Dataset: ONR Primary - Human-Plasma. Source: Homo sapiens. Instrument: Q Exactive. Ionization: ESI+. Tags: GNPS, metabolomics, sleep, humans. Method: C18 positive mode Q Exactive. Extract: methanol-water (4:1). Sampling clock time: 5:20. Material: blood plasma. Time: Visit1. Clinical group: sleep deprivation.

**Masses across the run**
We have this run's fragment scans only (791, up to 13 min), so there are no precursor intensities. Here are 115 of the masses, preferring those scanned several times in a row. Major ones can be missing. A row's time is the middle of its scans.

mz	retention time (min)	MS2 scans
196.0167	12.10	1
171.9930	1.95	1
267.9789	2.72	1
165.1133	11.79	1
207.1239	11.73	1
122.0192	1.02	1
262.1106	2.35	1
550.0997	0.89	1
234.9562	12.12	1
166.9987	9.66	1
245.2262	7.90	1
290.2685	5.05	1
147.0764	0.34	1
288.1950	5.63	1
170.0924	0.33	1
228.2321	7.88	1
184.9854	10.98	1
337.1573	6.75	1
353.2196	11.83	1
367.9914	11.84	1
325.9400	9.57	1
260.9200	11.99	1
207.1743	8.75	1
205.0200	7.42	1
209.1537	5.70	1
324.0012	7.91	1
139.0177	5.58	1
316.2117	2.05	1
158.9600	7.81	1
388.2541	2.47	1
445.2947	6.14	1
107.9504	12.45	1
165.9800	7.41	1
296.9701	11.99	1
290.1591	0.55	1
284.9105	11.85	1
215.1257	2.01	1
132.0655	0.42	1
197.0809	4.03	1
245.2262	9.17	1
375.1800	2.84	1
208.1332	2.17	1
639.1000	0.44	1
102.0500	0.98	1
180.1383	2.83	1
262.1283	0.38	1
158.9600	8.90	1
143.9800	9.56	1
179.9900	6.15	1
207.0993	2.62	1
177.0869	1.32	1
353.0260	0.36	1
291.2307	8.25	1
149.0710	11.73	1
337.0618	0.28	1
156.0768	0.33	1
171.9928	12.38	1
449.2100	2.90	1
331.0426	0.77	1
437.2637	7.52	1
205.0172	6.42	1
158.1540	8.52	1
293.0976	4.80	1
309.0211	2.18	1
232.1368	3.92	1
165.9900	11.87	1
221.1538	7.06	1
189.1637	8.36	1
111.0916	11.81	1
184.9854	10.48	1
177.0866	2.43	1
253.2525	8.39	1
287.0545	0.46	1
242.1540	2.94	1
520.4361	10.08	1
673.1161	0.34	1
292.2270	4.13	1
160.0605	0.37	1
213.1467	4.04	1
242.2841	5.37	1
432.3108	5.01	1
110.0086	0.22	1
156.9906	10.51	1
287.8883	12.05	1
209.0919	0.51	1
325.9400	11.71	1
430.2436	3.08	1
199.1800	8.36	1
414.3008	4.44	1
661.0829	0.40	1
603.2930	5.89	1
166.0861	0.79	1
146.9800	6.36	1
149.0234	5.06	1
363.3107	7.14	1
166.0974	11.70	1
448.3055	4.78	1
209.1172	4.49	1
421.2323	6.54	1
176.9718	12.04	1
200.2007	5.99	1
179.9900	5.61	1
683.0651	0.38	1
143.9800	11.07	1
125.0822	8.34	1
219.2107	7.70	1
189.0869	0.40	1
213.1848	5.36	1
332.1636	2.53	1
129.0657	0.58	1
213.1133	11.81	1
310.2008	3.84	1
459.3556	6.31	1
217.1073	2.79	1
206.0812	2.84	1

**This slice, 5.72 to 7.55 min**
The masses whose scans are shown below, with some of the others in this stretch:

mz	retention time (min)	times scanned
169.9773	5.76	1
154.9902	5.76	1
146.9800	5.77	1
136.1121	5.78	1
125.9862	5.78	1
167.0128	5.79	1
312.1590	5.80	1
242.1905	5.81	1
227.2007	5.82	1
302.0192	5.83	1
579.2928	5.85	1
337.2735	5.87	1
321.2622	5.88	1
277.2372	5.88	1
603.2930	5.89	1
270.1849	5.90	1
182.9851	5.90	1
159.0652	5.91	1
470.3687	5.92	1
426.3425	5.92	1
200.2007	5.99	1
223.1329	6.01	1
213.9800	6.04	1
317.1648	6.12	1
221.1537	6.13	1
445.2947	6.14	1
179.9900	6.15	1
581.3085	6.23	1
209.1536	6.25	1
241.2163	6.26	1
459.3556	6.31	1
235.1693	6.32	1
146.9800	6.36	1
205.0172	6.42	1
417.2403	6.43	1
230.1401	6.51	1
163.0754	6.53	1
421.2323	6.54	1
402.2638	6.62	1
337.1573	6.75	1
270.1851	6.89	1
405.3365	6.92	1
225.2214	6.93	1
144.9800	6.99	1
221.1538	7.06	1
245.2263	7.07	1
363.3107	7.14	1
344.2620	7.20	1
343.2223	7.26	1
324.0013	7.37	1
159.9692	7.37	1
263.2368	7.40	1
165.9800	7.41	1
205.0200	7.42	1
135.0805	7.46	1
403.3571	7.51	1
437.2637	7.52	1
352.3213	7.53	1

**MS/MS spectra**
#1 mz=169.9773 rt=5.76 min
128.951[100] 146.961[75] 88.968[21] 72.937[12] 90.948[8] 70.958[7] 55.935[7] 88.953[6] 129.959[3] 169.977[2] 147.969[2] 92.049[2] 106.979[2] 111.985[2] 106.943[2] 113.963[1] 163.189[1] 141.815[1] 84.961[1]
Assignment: Reads as inorganic or metal-containing ion. Confidence 0.80.

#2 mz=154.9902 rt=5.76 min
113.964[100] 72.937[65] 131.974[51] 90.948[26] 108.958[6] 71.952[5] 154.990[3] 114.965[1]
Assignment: Reads as inorganic or metal-containing ion. Confidence 0.80.

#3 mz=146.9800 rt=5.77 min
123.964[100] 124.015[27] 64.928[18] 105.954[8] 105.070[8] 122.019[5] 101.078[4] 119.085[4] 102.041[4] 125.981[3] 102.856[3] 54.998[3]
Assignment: Reads as inorganic or metal-containing ion. This scan alone may not settle the call. Confidence 0.78.

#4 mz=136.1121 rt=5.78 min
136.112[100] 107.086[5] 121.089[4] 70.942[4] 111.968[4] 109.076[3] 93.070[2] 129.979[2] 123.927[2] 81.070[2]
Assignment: Assigned product ions: 107.086 C8H11+, 93.070 C7H9+, 81.070 C6H9+. Composition C9H14N+; not identified further.

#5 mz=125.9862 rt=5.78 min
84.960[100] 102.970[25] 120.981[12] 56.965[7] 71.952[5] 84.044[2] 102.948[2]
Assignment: Reads as calcium adduct ion (CaC3H4NO2+). Confidence 0.65.

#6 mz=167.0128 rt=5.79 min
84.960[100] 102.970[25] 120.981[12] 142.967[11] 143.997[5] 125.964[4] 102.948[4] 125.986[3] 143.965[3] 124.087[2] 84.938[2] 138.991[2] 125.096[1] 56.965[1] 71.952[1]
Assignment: Reads as inorganic or metal-containing ion. Confidence 0.80.

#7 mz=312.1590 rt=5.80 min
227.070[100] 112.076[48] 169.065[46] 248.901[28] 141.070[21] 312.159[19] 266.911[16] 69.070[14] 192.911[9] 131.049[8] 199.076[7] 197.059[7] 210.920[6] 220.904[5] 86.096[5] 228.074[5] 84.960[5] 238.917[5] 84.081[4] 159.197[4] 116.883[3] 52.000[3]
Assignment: Assigned ions: 227.070 C14H11O3+, 112.076 C6H10NO+. Tentatively Piperettine, O=C(C=CC=CC=Cc1ccc2c(c1)OCO2)N1CCCCC1 (C19H21NO3, [M+H]+). Confidence 0.70. Likely class: Benzodioxoles.
Ranked candidates for C19H21NO3 [M+H]+:
  Piperettine, O=C(C=CC=CC=Cc1ccc2c(c1)OCO2)N1CCCCC1 (0.70)
  none of these (0.30)

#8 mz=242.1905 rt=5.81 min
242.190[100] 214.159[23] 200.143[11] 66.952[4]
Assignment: Fragments: 214.159 C15H20N+, 200.143 C14H18N+. Ion C17H24N+, likely [M+H]+ of C17H23N; structure open. Confidence 0.74.
Ranked candidates:
  CCc1c2c3c(cc1=C(C)C)CCC[N+]=3CCC2 as [M]+ (0.11)
  CC=Cc1cc2c(cc1C)NC1(C)CCCCC21 as [M+H]+ (0.07)
  Cc1cc2c3c4c1CCCN4CCC3(C)CCC2 as [M+H]+ (0.04)
  none of these (0.78)

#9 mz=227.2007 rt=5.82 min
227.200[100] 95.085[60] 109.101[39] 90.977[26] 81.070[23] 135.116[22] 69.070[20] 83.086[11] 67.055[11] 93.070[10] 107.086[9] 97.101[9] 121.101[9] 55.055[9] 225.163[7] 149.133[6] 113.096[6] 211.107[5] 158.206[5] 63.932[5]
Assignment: Assigned product ions: 109.101 C8H13+, 95.085 C7H11+, 81.070 C6H9+, 69.070 C5H9+. Ion C14H27O2+, likely [M+H]+ of C14H26O2; structure open. Confidence 0.89.
Ranked candidates for C14H26O2 [M+H]+:
  oxacyclopentadecan-8-one, O=C1CCCCCCCOCCCCCC1 (0.06)
  14-hydroxytetradec-9-en-2-one, CC(=O)CCCCCCC=CCCCCO (0.05)
  tetradeca-5,9-diene-1,14-diol, OCCCCC=CCCC=CCCCCO (0.04)
  none of these (0.85)

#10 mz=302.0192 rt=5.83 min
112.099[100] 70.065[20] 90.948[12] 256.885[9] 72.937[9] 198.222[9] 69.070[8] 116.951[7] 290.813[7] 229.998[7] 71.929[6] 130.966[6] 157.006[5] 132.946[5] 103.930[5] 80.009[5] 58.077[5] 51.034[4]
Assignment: Reads as inorganic or metal-containing ion. This scan alone may not settle the call. Confidence 0.78.

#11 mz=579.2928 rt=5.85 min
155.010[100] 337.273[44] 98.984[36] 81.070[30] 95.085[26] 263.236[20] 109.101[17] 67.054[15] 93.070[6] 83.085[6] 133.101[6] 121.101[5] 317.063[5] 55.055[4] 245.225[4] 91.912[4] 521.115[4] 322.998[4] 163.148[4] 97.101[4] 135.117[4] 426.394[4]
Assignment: Fragment formulas: 337.273 C21H37O3+, 263.236 C18H31O+, 155.010 C3H8O5P+, 98.984 H4O4P+, 95.085 C7H11+, 81.070 C6H9+. Best ion formula, uncertain: C27H48O11P+. Confidence 0.81.

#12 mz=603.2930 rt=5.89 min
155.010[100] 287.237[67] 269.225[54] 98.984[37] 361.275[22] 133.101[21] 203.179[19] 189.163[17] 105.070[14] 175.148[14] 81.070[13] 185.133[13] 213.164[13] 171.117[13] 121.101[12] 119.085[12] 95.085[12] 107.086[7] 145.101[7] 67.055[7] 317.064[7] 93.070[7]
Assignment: Assigned product ions: 287.237 C20H31O+, 269.225 C20H29+, 155.010 C3H8O5P+, 98.984 H4O4P+. Best ion formula, uncertain: C29H48O11P+. Confidence 0.69.

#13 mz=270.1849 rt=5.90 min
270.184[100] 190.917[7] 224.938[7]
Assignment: Best ion formula, uncertain: C18H24NO+. This scan alone may not settle the call.

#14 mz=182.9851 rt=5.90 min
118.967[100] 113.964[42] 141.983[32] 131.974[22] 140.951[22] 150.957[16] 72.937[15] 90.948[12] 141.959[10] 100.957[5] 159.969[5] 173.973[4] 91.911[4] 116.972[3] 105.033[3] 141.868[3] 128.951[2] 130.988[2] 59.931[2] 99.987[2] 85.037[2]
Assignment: Reads as inorganic or metal-containing ion. Confidence 0.80.

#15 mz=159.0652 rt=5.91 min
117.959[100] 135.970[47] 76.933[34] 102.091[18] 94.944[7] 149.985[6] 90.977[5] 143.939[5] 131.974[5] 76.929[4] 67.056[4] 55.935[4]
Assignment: Reads as inorganic or metal-containing ion. Confidence 0.80.

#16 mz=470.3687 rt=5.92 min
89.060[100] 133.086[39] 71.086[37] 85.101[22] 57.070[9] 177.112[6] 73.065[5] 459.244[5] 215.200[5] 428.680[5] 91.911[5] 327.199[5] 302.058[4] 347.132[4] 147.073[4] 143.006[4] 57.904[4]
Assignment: Assigned product ions: 133.086 C6H13O3+, 89.060 C4H9O2+. Tentatively CCCCCCCCCOCCOCCOCCOCCOCCOCCOCCO or a related isomer (C23H48O8, [M+NH4]+). Confidence 0.52.
Ranked candidates for C23H48O8 [M+NH4]+:
  CCCCCCCCCOCCOCCOCCOCCOCCOCCOCCO (0.41)
  CCC(C)CCCCCOCCOCCOCCOCCOCCOCCOCCO (in silico) (0.03)
  CC(C)CCCCCCOCCOCCOCCOCCOCCOCCOCCO (in silico) (0.03)
  none of these (0.53)

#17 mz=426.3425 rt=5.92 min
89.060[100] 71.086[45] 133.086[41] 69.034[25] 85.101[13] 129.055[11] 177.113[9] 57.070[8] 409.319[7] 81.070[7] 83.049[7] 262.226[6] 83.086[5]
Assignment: Peaks explained: 133.086 C6H13O3+, 89.060 C4H9O2+, 71.086 C5H11+, 69.034 C4H5O+. Tentatively CCCCCCCCCOCCOCCOCCOCCOCCOCCO or a related isomer (C21H44O7, [M+NH4]+). Confidence 0.51.
Ranked candidates for C21H44O7 [M+NH4]+:
  CCCCCCCCCOCCOCCOCCOCCOCCOCCO (0.37)
  CC(C)CCCCCCOCCOCCOCCOCCOCCOCCO (in silico) (0.04)
  none of these (0.59)

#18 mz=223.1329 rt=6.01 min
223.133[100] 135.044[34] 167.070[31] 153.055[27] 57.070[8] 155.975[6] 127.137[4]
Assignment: Fragment formulas: 167.070 C9H11O3+, 135.044 C8H7O2+. Ion C13H19O3+, likely [M+H]+ of C13H18O3; structure open. Confidence 0.84.

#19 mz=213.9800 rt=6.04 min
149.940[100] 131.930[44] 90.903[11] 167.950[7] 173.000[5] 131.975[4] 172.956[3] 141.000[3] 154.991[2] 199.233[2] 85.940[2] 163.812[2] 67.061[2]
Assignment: Reads as inorganic or metal-containing ion. Confidence 0.80.

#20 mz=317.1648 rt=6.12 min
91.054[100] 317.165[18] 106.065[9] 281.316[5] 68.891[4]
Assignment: Peaks explained: 106.065 C7H8N+, 91.054 C7H7+. Ion C21H21N2O+, likely [M+H]+ of C21H20N2O; structure open. Confidence 0.90.
Ranked candidates for C21H20N2O [M+H]+:
  N,N-dibenzyl-N'-phenylurea, O=C(Nc1ccccc1)N(Cc1ccccc1)Cc1ccccc1 (0.33)
  none of these (0.67)

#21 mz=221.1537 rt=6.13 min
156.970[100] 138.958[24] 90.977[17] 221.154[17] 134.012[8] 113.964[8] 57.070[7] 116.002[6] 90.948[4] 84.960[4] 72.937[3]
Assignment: Best ion formula, uncertain: C14H21O2+. This scan alone may not settle the call. Much of the strong signal is not assigned to this ion.

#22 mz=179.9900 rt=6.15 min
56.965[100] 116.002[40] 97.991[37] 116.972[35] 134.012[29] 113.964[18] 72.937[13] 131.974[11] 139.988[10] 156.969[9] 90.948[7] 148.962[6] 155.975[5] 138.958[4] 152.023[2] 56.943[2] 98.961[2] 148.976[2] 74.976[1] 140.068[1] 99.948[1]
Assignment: Reads as inorganic or metal-containing ion. Confidence 0.80.

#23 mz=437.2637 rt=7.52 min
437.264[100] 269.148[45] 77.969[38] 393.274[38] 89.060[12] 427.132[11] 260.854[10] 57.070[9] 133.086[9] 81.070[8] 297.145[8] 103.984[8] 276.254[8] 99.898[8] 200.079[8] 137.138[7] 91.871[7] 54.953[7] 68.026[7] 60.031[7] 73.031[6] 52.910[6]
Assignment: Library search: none. No confident formula. Precursor loses CO2 to 393.274. Small ions: 133.086 C6H13O3+, 89.060 C4H9O2+, 81.070 C6H9+, 57.070 C4H9+. Possible markers: 133.086 (polyethylene glycol unit), 89.060 (polyethylene glycol unit).

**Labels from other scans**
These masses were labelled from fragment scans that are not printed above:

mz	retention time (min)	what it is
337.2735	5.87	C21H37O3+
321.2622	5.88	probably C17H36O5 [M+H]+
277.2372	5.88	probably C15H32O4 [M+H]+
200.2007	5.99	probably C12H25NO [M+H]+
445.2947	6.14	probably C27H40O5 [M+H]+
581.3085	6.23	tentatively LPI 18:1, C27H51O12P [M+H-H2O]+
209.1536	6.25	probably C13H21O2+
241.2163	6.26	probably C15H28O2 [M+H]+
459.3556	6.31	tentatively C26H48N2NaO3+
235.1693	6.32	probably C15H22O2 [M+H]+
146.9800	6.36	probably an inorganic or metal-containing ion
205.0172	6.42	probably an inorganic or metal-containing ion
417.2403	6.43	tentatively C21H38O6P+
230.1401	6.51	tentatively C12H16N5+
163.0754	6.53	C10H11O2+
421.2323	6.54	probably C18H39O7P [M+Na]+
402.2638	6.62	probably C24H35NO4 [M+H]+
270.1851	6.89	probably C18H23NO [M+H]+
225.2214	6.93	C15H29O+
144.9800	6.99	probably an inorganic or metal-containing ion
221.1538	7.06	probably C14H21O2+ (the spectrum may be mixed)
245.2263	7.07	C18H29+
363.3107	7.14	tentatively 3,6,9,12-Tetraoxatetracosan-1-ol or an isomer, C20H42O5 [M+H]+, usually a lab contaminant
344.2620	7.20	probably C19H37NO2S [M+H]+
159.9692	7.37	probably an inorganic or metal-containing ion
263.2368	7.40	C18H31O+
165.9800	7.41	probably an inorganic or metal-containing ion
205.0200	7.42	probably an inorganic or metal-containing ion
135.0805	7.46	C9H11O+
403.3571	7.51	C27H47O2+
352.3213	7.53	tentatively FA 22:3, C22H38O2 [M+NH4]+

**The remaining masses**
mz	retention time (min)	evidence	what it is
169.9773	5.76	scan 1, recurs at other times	probably an inorganic or metal-containing ion (perhaps background, or a peak's tail)
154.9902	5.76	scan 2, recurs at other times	probably an inorganic or metal-containing ion (perhaps background, or a peak's tail)
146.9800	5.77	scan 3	probably an inorganic or metal-containing ion
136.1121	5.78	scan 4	probably C9H14N+
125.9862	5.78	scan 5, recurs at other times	probably a calcium adduct ion (perhaps background, or a peak's tail)
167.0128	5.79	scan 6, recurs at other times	probably an inorganic or metal-containing ion (perhaps background, or a peak's tail)
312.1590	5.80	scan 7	tentatively Piperettine, C19H21NO3 [M+H]+
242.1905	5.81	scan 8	probably C17H23N [M+H]+
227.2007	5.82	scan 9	probably C14H26O2 [M+H]+
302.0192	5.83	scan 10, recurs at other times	probably an inorganic or metal-containing ion (perhaps background, or a peak's tail)
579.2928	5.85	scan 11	tentatively C27H48O11P+
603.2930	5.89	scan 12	tentatively C29H48O11P+
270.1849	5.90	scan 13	tentatively C18H24NO+
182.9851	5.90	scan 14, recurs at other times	probably an inorganic or metal-containing ion (perhaps background, or a peak's tail)
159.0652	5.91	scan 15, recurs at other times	probably an inorganic or metal-containing ion (perhaps background, or a peak's tail)
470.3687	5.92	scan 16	tentatively CCCCCCCCCOCCOCCOCCOCCOCCOCCOCCO or an isomer, C23H48O8 [M+NH4]+, usually a lab contaminant
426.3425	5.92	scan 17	tentatively CCCCCCCCCOCCOCCOCCOCCOCCOCCO or an isomer, C21H44O7 [M+NH4]+, usually a lab contaminant
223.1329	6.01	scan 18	probably C13H18O3 [M+H]+
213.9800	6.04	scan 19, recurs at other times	probably an inorganic or metal-containing ion (perhaps background, or a peak's tail)
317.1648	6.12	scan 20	probably C21H20N2O [M+H]+
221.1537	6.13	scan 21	tentatively C14H21O2+ (the spectrum may be mixed)
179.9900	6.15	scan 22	probably an inorganic or metal-containing ion
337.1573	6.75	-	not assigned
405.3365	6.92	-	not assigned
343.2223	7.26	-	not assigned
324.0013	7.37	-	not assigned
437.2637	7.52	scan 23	not assigned